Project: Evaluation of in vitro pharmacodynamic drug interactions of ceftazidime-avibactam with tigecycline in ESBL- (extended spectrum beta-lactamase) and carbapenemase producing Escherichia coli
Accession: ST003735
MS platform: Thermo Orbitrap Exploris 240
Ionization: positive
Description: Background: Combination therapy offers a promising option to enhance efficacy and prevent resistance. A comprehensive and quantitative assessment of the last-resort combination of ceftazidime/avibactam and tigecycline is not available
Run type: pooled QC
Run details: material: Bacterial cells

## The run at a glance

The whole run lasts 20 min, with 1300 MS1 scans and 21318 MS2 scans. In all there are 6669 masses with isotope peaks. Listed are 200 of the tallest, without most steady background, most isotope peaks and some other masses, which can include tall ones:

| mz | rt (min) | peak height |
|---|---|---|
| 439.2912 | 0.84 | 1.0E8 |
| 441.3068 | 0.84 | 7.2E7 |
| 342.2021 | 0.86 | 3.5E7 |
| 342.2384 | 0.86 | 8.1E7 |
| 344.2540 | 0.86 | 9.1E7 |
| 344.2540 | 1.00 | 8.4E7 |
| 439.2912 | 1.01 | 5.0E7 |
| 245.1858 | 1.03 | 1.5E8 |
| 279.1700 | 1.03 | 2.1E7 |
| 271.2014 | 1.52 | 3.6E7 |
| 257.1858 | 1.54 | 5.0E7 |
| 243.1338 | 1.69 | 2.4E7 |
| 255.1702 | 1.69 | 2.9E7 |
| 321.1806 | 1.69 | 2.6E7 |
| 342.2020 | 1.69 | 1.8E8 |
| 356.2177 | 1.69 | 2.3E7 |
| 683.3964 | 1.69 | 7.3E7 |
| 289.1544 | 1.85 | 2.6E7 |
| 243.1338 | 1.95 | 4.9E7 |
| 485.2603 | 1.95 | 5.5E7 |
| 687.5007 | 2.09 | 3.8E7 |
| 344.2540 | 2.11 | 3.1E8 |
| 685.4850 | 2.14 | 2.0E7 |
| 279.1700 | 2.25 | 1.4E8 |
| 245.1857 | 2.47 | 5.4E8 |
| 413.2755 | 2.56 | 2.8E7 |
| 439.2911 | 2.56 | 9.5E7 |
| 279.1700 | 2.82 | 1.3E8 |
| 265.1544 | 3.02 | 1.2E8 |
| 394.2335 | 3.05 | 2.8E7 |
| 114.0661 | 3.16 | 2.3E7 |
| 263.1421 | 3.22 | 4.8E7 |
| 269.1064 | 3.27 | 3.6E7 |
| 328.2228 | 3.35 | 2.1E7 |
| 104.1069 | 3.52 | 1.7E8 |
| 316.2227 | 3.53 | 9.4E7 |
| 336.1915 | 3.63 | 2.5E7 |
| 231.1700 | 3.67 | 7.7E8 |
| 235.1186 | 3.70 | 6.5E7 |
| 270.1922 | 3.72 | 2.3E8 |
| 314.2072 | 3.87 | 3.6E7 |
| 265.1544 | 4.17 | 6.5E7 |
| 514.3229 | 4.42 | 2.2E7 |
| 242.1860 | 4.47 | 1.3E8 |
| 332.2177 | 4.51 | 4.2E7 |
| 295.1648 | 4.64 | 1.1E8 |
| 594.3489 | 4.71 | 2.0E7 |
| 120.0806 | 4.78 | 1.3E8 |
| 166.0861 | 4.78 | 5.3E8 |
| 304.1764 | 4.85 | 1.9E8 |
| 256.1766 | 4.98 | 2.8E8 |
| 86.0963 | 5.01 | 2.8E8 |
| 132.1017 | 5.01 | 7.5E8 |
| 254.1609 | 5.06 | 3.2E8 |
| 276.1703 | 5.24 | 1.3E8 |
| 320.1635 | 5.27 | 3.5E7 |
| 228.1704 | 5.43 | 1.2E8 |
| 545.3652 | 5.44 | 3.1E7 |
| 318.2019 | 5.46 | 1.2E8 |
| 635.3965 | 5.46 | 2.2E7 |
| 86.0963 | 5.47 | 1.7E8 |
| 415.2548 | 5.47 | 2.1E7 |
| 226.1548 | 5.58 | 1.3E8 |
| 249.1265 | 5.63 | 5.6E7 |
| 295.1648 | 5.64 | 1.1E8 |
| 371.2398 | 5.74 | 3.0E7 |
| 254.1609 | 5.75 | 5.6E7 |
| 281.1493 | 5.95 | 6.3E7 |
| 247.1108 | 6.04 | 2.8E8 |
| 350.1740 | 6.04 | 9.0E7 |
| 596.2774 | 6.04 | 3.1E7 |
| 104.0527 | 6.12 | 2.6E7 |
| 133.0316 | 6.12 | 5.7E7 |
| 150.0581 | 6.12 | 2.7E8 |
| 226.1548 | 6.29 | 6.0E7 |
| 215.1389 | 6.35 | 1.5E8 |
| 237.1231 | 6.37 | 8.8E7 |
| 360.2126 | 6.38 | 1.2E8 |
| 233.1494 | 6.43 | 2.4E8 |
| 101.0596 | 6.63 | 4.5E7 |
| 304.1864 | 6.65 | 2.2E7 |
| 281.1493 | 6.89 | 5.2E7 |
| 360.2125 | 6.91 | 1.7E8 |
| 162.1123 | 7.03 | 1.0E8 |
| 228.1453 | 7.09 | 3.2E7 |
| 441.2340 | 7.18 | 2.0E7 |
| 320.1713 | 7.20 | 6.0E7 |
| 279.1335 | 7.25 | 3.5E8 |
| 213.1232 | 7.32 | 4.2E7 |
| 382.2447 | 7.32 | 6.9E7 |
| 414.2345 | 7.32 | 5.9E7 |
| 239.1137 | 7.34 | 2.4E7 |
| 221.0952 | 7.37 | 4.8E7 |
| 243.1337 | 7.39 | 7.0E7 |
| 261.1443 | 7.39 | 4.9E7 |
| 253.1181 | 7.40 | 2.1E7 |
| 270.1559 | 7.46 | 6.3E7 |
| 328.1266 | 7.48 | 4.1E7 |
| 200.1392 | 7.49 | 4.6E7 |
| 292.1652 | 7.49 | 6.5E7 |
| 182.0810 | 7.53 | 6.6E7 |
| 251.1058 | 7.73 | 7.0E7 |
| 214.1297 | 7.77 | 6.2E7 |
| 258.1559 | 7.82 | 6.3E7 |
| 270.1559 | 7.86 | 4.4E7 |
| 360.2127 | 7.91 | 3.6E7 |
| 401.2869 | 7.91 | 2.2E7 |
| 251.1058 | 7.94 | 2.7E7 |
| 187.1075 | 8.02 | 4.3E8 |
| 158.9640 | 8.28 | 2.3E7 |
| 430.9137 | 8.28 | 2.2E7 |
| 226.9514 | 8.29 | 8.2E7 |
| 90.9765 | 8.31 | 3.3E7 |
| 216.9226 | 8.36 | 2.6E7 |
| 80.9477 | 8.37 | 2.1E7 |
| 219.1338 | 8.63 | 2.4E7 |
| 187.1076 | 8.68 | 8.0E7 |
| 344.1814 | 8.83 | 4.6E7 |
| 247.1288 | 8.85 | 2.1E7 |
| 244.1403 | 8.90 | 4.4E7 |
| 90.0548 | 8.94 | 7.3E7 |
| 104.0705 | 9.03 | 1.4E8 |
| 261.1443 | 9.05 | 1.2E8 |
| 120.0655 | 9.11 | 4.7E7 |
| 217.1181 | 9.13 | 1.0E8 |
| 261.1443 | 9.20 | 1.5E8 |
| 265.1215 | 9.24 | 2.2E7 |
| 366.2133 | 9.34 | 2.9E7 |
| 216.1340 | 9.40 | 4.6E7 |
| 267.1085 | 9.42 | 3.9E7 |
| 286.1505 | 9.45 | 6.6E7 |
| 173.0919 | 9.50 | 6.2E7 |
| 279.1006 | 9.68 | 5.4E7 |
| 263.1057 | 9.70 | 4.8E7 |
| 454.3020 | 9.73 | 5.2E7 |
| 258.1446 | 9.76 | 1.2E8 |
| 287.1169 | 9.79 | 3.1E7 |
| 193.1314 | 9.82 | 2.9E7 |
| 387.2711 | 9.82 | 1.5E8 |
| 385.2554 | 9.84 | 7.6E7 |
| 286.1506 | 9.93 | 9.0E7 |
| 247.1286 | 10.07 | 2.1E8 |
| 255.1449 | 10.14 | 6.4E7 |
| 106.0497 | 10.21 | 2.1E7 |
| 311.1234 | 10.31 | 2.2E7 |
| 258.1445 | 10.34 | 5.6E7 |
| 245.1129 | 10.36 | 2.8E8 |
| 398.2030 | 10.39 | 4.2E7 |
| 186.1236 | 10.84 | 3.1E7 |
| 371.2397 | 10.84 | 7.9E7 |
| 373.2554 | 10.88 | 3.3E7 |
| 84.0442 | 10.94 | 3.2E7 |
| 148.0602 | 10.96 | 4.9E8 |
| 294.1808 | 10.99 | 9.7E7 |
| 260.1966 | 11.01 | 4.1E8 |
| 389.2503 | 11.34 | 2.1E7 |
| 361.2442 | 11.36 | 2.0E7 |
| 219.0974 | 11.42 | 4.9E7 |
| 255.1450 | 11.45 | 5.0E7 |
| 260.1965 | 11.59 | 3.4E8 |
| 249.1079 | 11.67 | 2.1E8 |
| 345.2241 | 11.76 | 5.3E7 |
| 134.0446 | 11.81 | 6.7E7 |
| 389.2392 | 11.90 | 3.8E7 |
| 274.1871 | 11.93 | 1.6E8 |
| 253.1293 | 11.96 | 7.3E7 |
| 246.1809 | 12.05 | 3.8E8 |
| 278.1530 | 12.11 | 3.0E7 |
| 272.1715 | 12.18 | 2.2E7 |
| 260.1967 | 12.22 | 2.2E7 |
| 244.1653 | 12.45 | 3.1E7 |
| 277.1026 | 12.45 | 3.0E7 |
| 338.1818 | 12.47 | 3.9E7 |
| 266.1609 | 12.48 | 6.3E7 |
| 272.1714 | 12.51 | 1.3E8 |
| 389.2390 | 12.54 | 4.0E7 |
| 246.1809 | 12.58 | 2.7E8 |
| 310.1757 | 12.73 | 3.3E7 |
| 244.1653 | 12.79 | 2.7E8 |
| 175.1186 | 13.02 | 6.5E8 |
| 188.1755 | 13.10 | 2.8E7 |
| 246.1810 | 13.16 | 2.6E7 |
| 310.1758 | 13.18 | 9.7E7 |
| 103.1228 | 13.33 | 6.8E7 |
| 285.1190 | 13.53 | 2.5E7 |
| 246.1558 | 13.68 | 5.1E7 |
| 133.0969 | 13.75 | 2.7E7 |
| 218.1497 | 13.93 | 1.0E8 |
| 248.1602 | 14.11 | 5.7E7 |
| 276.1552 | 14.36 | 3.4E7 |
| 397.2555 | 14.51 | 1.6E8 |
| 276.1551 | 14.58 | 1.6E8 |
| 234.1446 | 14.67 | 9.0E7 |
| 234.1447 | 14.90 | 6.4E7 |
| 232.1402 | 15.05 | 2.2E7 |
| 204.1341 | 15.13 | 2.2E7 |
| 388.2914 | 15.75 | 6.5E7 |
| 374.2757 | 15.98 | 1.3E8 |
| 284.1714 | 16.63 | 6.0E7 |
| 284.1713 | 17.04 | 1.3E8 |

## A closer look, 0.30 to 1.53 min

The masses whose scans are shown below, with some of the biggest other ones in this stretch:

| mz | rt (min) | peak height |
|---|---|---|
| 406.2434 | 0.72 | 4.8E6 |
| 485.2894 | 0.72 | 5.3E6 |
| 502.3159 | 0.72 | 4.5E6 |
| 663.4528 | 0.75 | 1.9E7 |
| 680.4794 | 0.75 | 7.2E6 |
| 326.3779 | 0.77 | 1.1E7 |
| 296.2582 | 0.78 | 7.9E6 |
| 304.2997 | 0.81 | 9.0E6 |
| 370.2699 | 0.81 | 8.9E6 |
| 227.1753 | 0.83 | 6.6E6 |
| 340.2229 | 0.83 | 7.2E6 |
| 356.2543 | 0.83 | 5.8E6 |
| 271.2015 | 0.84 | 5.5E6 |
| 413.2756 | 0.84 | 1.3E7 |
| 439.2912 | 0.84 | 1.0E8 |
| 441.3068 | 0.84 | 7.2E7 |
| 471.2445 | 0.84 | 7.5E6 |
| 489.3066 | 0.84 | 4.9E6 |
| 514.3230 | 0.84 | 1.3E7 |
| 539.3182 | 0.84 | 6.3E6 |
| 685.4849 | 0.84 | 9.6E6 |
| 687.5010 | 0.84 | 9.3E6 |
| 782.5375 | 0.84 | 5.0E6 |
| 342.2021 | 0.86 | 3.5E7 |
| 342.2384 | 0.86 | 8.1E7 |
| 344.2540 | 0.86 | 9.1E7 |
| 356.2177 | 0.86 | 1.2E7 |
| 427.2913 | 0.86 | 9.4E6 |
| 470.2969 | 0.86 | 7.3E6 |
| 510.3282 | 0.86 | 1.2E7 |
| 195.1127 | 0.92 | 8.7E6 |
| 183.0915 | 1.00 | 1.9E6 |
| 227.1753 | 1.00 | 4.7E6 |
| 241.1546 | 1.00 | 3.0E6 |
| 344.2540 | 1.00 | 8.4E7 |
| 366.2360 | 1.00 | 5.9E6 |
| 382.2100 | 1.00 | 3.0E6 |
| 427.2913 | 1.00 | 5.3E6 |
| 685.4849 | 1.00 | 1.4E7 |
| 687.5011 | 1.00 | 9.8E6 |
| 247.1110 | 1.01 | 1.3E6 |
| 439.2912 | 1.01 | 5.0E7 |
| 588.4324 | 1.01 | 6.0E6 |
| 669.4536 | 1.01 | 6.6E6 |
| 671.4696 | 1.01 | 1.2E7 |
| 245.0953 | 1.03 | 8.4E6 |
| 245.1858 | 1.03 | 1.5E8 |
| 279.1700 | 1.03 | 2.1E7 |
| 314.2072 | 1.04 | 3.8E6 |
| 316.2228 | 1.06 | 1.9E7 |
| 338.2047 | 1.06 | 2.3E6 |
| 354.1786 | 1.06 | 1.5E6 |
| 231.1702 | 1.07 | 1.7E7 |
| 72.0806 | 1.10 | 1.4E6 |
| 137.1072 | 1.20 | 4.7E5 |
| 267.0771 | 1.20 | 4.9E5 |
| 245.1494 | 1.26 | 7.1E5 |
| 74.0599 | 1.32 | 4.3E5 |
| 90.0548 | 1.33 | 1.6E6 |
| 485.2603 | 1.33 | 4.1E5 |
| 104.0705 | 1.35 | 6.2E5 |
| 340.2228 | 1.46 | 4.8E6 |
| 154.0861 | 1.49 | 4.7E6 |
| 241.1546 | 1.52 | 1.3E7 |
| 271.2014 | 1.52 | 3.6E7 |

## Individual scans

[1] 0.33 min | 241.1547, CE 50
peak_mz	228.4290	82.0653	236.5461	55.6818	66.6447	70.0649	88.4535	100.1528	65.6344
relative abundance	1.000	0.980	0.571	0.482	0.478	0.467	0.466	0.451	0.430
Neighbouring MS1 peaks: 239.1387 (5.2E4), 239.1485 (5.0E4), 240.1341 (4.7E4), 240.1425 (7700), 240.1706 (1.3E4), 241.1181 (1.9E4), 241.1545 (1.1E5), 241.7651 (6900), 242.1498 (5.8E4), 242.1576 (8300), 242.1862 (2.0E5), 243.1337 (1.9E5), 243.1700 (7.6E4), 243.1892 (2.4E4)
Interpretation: Ion formula C12H21N2O3+; adduct and structure open. This scan alone may not settle the call. Some main peaks are unassigned, so the spectrum may be mixed.

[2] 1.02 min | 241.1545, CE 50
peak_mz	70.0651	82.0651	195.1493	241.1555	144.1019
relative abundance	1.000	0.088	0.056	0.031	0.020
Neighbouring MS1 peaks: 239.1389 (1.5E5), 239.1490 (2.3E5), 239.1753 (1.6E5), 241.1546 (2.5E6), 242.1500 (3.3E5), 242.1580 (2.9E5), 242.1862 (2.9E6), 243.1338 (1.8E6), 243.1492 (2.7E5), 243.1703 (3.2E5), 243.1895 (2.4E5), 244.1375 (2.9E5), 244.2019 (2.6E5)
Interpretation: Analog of H-Pro-Val-OH (CC(C)C(NC(=O)C1CCCN1)C(=O)O); mass difference +26.0157, +C2H2. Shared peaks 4, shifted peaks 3. So [M+H]+ of C12H20N2O3. Reads as C2H2 more (two carbons and a double bond). The link is tentative.
Fragment ions: 70.0651: C4H8N+; 144.1019: C7H14NO2+ (loss of C5H7NO); 195.1493: C11H19N2O+ (loss of CH2O2); 241.1555: precursor

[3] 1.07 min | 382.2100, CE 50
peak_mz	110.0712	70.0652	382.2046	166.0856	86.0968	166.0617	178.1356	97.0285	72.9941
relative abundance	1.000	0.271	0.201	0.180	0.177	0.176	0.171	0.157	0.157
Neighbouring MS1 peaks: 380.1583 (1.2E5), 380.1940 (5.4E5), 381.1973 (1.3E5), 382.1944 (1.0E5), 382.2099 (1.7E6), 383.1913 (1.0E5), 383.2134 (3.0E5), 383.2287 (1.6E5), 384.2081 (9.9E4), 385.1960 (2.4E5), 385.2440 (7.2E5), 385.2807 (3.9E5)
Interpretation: [M+K]+ of C17H33N3O4; a weak lead is Leu-Ile-Val, CCC(C)C(NC(=O)C(N)CC(C)C)C(=O)NC(C(=O)O)C(C)C or something close to it. This ion alone may not settle the call.
Fragment ions: 70.0652: C4H8N+; 86.0968: C5H12N+; 97.0285: C5H5O2+; 110.0712: C5H8N3+; 166.0617: C7H8N3O2+; 166.0856: C9H12NO2+; 178.1356: C12H18O+•

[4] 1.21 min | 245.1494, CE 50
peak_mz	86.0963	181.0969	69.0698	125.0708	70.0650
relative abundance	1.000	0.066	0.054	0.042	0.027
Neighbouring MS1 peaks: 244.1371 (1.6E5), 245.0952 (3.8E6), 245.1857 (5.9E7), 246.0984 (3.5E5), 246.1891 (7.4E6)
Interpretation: Ion C11H21N2O4+, likely [M+H]+ of C11H20N2O4; structure open. Likely class: Carboxylic acids and derivatives. The spectrum may be mixed.
Fragment ions: 69.0698: C5H9+; 86.0963: C5H12N+; 125.0708: C6H9N2O+; 181.0969: C9H13N2O2+

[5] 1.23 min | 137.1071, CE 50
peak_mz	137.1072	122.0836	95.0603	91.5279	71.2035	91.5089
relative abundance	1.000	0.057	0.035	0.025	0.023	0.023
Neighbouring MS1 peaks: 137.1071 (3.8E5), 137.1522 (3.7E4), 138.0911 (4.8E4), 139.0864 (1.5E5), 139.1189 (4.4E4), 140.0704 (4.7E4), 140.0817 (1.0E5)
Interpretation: Ion C8H13N2+, likely [M+H]+ of C8H12N2; structure open.
Fragment ions: 95.0603: C5H7N2+ (loss of C3H6); 122.0836: C7H10N2+•; 137.1072: precursor
Candidates for C8H12N2 [M+H]+, with the chance of each: N,n-dimethyl-1,4-phenylenediamine, CN(C)c1ccc(N)cc1 10%; 2,3-Diethylpyrazine, CCc1nccnc1CC 5%; something else 85%

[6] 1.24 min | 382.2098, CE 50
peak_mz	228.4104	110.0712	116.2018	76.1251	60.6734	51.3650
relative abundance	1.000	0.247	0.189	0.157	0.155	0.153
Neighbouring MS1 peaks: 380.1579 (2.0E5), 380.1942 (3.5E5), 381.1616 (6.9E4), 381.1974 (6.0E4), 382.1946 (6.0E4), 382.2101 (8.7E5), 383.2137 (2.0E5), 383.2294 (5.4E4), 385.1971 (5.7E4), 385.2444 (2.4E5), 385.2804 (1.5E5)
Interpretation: Ion formula C17H33KN3O4+; adduct and structure open. This ion alone may not settle the call. Some main peaks are unassigned, so the spectrum may be mixed.

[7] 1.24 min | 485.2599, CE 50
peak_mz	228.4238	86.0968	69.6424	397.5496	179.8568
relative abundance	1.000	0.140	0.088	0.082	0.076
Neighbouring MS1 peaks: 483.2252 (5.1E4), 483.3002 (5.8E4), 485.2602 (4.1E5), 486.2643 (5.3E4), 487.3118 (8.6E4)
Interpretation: Ion formula probably C22H37N4O8+. This scan alone may not settle the call. Some main peaks are unassigned, so the spectrum may be mixed.

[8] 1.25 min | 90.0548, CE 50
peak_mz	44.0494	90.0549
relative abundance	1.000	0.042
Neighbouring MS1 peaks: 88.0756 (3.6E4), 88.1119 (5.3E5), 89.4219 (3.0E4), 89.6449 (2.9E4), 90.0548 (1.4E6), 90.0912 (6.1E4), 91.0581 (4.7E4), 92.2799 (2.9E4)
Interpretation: Ion C3H8NO2+, likely [M+H]+ of C3H7NO2; structure open. This scan alone may not settle the call.
Fragment ions: 44.0494: C2H6N+ (loss of CH2O2); 90.0549: precursor
Candidates for C3H7NO2 [M+H]+, with the chance of each: Alanine, CC(N)C(=O)O 46%; Sarcosine, CNCC(=O)O 12%; something else 42%

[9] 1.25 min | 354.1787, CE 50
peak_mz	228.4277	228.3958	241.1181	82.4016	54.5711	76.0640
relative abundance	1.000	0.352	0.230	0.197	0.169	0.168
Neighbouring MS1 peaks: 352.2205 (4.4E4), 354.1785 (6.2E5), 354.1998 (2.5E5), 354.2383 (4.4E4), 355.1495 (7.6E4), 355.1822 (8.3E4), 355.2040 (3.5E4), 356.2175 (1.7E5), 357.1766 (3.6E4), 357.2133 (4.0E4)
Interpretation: Ion formula C15H29KN3O4+; adduct and structure open. This ion alone may not settle the call. Some main peaks are unassigned, so the spectrum may be mixed.

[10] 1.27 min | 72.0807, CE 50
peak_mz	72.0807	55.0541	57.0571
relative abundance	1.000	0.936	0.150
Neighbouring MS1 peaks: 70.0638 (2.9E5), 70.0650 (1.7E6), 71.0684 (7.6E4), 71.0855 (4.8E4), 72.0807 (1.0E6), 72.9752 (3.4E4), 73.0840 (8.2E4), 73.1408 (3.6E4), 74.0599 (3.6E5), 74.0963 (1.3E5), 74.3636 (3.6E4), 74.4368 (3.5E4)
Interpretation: Ion formula C4H10N+; adduct and structure open.
Fragment ions: 55.0541: C4H7+ (loss of NH3); 72.0807: precursor

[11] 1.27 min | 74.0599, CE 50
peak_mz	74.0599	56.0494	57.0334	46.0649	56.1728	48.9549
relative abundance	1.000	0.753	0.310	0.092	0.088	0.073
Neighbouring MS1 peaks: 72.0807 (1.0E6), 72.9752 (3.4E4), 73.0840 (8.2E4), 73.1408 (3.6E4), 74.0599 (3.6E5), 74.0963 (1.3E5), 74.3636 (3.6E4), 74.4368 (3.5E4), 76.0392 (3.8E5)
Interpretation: Ion C3H8NO+, likely [M+H]+ of C3H7NO; structure open.
Fragment ions: 46.0649: C2H8N+ (loss of CO); 56.0494: C3H6N+ (loss of H2O); 57.0334: C3H5O+ (loss of NH3); 74.0599: precursor
Candidates for C3H7NO [M+H]+, with the chance of each: Aminoacetone, CC(=O)CN 39%; Propanamide, CCC(N)=O 9%; 2-aminoprop-2-en-1-ol, C=C(N)CO 3%; something else 49%

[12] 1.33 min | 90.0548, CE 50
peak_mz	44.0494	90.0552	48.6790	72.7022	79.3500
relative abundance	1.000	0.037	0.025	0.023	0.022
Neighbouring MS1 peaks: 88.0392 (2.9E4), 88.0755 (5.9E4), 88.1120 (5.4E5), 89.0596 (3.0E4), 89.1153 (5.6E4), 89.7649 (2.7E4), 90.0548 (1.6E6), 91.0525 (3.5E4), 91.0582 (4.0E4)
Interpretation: Ion C3H8NO2+, likely [M+H]+ of C3H7NO2; structure open. This scan alone may not settle the call.
Fragment ions: 44.0494: C2H6N+ (loss of CH2O2); 90.0552: precursor
Candidates for C3H7NO2 [M+H]+, with the chance of each: Alanine, CC(N)C(=O)O 28%; something else 72%

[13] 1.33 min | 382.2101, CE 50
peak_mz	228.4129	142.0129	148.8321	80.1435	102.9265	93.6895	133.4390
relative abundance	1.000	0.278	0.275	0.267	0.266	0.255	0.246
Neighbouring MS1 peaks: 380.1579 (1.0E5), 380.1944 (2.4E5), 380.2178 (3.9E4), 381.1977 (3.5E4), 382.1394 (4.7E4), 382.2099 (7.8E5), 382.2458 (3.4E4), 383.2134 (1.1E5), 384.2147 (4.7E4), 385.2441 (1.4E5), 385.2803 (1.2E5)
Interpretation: Ion formula C17H33KN3O4+; adduct and structure open. This ion alone may not settle the call. Some main peaks are unassigned, so the spectrum may be mixed.

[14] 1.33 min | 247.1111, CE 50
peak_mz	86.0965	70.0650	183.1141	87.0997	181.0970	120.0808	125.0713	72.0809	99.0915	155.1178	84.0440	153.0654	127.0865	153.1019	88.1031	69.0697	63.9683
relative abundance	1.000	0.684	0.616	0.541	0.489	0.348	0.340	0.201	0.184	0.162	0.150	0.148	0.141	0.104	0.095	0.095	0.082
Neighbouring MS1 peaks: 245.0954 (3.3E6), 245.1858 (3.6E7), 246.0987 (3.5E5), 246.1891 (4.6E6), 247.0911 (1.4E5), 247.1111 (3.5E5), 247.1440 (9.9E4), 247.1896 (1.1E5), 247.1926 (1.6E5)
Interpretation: Ion formula probably C10H19N2O3S+. The spectrum may be mixed.
Fragment ions: 69.0697: C5H9+; 70.0650: C4H8N+; 72.0809: C4H10N+; 84.0440: C4H6NO+; 86.0965: C5H12N+; 99.0915: C5H11N2+; 120.0808: C8H10N+; 125.0713: C6H9N2O+; 127.0865: C6H11N2O+; 153.0654: C7H9N2O2+; 153.1019: C8H13N2O+ (loss of C2H6O2S); 155.1178: C8H15N2O+ (loss of C2H4O2S); 181.0970: C9H13N2O2+

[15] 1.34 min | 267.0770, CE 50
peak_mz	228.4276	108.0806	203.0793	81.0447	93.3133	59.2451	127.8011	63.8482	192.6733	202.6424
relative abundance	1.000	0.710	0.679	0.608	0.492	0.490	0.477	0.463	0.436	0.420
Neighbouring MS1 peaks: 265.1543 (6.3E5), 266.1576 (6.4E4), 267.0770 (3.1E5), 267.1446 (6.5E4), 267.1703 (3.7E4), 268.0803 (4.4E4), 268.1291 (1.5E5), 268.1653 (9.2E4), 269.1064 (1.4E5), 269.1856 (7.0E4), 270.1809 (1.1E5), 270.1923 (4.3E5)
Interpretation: Ion formula probably C10H16N2NaO3S+. This ion alone may not settle the call. Some main peaks are unassigned, so the spectrum may be mixed.

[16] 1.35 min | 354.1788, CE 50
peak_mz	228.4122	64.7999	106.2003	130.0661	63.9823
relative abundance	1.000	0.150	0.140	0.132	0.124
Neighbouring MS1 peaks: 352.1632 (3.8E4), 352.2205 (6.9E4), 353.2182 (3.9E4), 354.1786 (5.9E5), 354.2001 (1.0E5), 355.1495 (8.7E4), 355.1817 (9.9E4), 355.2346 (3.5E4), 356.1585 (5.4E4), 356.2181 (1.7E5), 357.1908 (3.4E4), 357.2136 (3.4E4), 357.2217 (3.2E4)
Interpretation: Ion formula C15H29KN3O4+; adduct and structure open. This ion alone may not settle the call. Some main peaks are unassigned, so the spectrum may be mixed.

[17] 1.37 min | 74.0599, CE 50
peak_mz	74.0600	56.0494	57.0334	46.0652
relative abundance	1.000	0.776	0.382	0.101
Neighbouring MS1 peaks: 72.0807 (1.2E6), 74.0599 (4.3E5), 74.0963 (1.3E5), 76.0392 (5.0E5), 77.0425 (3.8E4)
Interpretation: Ion C3H8NO+, likely [M+H]+ of C3H7NO; structure open.
Fragment ions: 46.0652: C2H8N+ (loss of CO); 56.0494: C3H6N+ (loss of H2O); 57.0334: C3H5O+ (loss of NH3); 74.0600: precursor
Candidates for C3H7NO [M+H]+, with the chance of each: Aminoacetone, CC(=O)CN 39%; Propanamide, CCC(N)=O 9%; 2-aminoprop-2-en-1-ol, C=C(N)CO 3%; something else 49%

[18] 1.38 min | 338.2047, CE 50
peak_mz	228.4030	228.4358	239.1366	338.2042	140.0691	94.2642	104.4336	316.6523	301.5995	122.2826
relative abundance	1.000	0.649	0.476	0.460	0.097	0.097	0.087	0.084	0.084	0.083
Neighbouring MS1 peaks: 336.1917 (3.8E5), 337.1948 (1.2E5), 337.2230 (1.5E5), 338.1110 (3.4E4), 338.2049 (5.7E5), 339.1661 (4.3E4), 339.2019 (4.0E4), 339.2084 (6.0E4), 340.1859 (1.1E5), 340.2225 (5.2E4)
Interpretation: Comes out with scan 9, and together they fit one molecule, C15H29N3O4, as [M+K]+ there and [M+Na]+ here. That would make the ion C15H29N3NaO4+.

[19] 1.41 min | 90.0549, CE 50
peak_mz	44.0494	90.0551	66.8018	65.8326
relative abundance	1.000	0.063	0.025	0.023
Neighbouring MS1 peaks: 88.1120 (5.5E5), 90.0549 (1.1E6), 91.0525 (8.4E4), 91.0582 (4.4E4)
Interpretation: Ion C3H8NO2+, likely [M+H]+ of C3H7NO2; structure open. Likely class: Carboxylic acids and derivatives. This scan alone may not settle the call.
Fragment ions: 44.0494: C2H6N+ (loss of CH2O2); 90.0551: precursor
Candidates for C3H7NO2 [M+H]+, with the chance of each: Alanine, CC(N)C(=O)O 46%; Sarcosine, CNCC(=O)O 12%; something else 42%

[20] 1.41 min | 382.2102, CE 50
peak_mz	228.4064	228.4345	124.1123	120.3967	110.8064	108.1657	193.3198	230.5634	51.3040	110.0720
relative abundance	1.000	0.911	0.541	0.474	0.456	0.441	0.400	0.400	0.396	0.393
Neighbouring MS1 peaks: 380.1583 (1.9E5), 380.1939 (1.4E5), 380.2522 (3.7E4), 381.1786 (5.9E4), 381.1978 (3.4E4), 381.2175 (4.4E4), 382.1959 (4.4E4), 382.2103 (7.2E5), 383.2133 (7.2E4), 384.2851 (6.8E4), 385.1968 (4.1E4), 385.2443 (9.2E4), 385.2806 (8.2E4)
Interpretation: Ion formula C17H33KN3O4+; adduct and structure open. This ion alone may not settle the call. Some main peaks are unassigned, so the spectrum may be mixed.

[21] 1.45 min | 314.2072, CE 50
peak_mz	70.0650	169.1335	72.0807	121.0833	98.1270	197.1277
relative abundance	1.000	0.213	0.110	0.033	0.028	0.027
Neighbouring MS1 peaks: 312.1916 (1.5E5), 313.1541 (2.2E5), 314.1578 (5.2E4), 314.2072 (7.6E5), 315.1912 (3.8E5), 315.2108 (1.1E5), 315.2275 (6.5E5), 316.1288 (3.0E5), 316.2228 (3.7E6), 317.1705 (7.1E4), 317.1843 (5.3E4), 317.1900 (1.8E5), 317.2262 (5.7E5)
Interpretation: [M+H]+ of C15H27N3O4; a weak lead is Pro-Val-Val, CC(C)C(NC(=O)C(NC(=O)C1CCCN1)C(C)C)C(=O)O or something close to it.
Fragment ions: 70.0650: C4H8N+; 72.0807: C4H10N+; 169.1335: C9H17N2O+

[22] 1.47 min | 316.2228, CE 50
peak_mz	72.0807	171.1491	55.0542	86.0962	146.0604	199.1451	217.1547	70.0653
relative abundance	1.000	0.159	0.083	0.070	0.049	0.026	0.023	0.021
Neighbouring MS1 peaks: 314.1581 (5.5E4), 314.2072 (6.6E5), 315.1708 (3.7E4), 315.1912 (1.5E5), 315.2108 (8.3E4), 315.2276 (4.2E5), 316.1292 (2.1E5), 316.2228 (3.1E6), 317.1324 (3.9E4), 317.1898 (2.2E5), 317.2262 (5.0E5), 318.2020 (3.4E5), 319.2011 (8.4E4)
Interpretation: Elutes with scan 18, and the two masses fit one molecule, C15H29N3O4, as [M+Na]+ there and [M+H]+ here. [M+H]+ of C15H29N3O4; probably CC(C)C(N)C(=O)NC(C(=O)NC(C(=O)O)C(C)C)C(C)C or a near isomer.
Fragment ions: 55.0542: C4H7+; 72.0807: C4H10N+; 86.0962: C5H12N+; 146.0604: C9H8NO+; 171.1491: C9H19N2O+

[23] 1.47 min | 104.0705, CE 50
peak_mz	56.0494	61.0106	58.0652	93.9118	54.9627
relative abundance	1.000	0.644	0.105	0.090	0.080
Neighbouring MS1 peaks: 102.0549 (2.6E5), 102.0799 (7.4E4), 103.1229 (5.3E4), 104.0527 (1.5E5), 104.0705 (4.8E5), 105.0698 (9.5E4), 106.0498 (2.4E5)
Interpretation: Ion formula C4H10NO2+; adduct and structure open. This scan alone may not settle the call.
Fragment ions: 56.0494: C3H6N+ (loss of CH4O2); 58.0652: C3H8N+ (loss of CH2O2)

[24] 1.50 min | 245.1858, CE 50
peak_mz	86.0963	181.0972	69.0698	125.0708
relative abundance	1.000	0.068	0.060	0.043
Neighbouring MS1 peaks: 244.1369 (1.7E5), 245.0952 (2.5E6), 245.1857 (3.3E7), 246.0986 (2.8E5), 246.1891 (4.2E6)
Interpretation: [M+H]+ of C12H24N2O3; a weak lead is H-Leu-Ile-OH, CCC(C)C(NC(=O)C(N)CC(C)C)C(=O)O or something close to it. Likely class: Carboxylic acids and derivatives.
Fragment ions: 69.0698: C5H9+; 86.0963: C5H12N+; 125.0708: C6H9N2O+

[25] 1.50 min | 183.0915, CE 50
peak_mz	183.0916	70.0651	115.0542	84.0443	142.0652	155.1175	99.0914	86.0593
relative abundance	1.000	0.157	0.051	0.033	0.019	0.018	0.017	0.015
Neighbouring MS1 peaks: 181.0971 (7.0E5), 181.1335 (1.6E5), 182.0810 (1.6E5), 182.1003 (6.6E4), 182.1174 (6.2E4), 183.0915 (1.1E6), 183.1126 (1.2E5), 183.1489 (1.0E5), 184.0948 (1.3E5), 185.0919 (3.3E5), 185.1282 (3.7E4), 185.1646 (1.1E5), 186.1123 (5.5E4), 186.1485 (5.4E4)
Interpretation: Ion formula C12H11N2+; adduct and structure open.

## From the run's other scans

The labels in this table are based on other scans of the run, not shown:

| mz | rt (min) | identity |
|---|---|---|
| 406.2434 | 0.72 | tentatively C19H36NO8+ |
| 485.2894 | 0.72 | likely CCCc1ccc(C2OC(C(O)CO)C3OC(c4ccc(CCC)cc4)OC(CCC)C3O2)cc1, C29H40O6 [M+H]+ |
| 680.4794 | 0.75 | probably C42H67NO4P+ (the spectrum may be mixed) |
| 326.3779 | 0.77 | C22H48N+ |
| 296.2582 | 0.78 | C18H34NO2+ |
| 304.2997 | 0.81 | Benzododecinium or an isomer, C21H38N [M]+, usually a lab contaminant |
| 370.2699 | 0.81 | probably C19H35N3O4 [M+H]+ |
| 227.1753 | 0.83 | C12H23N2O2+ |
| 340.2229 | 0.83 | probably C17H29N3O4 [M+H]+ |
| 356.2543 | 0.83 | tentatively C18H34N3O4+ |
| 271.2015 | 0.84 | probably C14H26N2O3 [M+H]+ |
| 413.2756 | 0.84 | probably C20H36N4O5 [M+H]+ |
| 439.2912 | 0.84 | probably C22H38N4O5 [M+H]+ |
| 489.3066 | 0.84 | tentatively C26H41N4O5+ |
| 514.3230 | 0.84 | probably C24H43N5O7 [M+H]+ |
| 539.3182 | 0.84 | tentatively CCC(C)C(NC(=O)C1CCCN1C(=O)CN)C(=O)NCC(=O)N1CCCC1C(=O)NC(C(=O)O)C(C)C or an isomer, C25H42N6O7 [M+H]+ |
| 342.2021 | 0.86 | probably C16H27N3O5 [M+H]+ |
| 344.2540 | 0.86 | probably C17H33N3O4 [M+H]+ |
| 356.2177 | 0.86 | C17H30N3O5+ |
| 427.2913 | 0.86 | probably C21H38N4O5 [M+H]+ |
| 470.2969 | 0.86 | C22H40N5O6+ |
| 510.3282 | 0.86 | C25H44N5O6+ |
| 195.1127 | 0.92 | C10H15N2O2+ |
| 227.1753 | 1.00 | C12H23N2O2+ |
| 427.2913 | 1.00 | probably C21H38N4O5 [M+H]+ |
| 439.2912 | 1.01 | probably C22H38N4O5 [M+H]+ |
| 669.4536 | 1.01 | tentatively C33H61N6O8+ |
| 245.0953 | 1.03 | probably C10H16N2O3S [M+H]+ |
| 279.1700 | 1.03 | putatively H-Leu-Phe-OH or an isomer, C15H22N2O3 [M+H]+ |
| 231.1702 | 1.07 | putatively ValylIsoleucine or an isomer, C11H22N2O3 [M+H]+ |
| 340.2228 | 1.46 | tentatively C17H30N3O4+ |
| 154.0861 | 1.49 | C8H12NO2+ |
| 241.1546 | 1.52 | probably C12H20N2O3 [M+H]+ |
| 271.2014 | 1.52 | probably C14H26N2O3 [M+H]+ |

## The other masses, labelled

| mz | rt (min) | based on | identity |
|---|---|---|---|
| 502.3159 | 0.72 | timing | probably [M+NH4]+ of the molecule that gives 485.2894 (C29H40O6) |
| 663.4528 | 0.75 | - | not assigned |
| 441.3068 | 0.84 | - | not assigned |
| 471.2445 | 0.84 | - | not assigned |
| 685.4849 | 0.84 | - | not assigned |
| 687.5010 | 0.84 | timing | probably [2M+H]+ of the molecule that gives 344.2540 (C17H33N3O4) |
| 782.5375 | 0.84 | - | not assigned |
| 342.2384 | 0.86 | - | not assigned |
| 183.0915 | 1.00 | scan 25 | probably C12H11N2+ |
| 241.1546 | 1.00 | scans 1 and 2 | probably C12H20N2O3 [M+H]+ |
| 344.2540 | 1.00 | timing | probably [M+H]+ of the molecule that gives 382.2100 (tentatively Leu-Ile-Val or an isomer) |
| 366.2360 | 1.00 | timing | probably [M+Na]+ of the molecule that gives 382.2100 (tentatively Leu-Ile-Val or an isomer) |
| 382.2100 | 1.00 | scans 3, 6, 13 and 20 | tentatively Leu-Ile-Val or an isomer, C17H33N3O4 [M+K]+ |
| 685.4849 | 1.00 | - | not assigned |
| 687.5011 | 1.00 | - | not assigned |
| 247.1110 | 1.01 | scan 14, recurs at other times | tentatively C10H19N2O3S+ (the spectrum may be mixed) (perhaps background, or a peak's tail) |
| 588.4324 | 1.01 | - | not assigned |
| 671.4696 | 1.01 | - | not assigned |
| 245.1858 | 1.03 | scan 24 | tentatively H-Leu-Ile-OH or an isomer, C12H24N2O3 [M+H]+ |
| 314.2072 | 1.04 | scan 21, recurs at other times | tentatively Pro-Val-Val or an isomer, C15H27N3O4 [M+H]+ (perhaps background, or a peak's tail) |
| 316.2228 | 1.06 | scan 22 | likely CC(C)C(N)C(=O)NC(C(=O)NC(C(=O)O)C(C)C)C(C)C or an isomer, C15H29N3O4 [M+H]+ |
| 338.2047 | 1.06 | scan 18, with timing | probably [M+Na]+ of the molecule that gives 316.2228 (likely CC(C)C(N)C(=O)NC(C(=O)NC(C(=O)O)C(C)C)C(C)C or an isomer) |
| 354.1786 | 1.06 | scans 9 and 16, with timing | probably [M+K]+ of the molecule that gives 316.2228 (likely CC(C)C(N)C(=O)NC(C(=O)NC(C(=O)O)C(C)C)C(C)C or an isomer) |
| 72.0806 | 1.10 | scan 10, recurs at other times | C4H10N+ (perhaps background, or a peak's tail) |
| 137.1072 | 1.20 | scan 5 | probably C8H12N2 [M+H]+ |
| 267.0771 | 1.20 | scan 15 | tentatively C10H16N2NaO3S+ (the spectrum may be mixed) |
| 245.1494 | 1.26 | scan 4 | probably C11H20N2O4 [M+H]+ (the spectrum may be mixed) |
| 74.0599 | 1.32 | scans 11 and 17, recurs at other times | probably C3H7NO [M+H]+ (perhaps background, or a peak's tail) |
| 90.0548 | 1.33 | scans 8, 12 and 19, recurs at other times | probably C3H7NO2 [M+H]+ (perhaps background, or a peak's tail) |
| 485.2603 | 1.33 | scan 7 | tentatively C22H37N4O8+ (the spectrum may be mixed) |
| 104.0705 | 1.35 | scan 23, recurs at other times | probably C4H10NO2+ (perhaps background, or a peak's tail) |

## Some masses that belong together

- At 0.72 min, 2 masses probably come from one molecule, likely CCCc1ccc(C2OC(C(O)CO)C3OC(c4ccc(CCC)cc4)OC(CCC)C3O2)cc1 (C29H40O6): 485.2894 [M+H]+ and 502.3159 [M+NH4]+.
- At 0.86 min, 2 masses probably come from one molecule, C17H33N3O4: 344.2540 [M+H]+ and 687.5010 [2M+H]+.
- At 1.00 min, 3 masses probably come from one molecule, tentatively Leu-Ile-Val or an isomer (C17H33N3O4): 382.2100 [M+K]+, 344.2540 [M+H]+ and 366.2360 [M+Na]+.
- At 1.06 min, 3 masses probably come from one molecule, likely CC(C)C(N)C(=O)NC(C(=O)NC(C(=O)O)C(C)C)C(C)C or an isomer (C15H29N3O4): 316.2228 [M+H]+, 338.2047 [M+Na]+ and 354.1786 [M+K]+.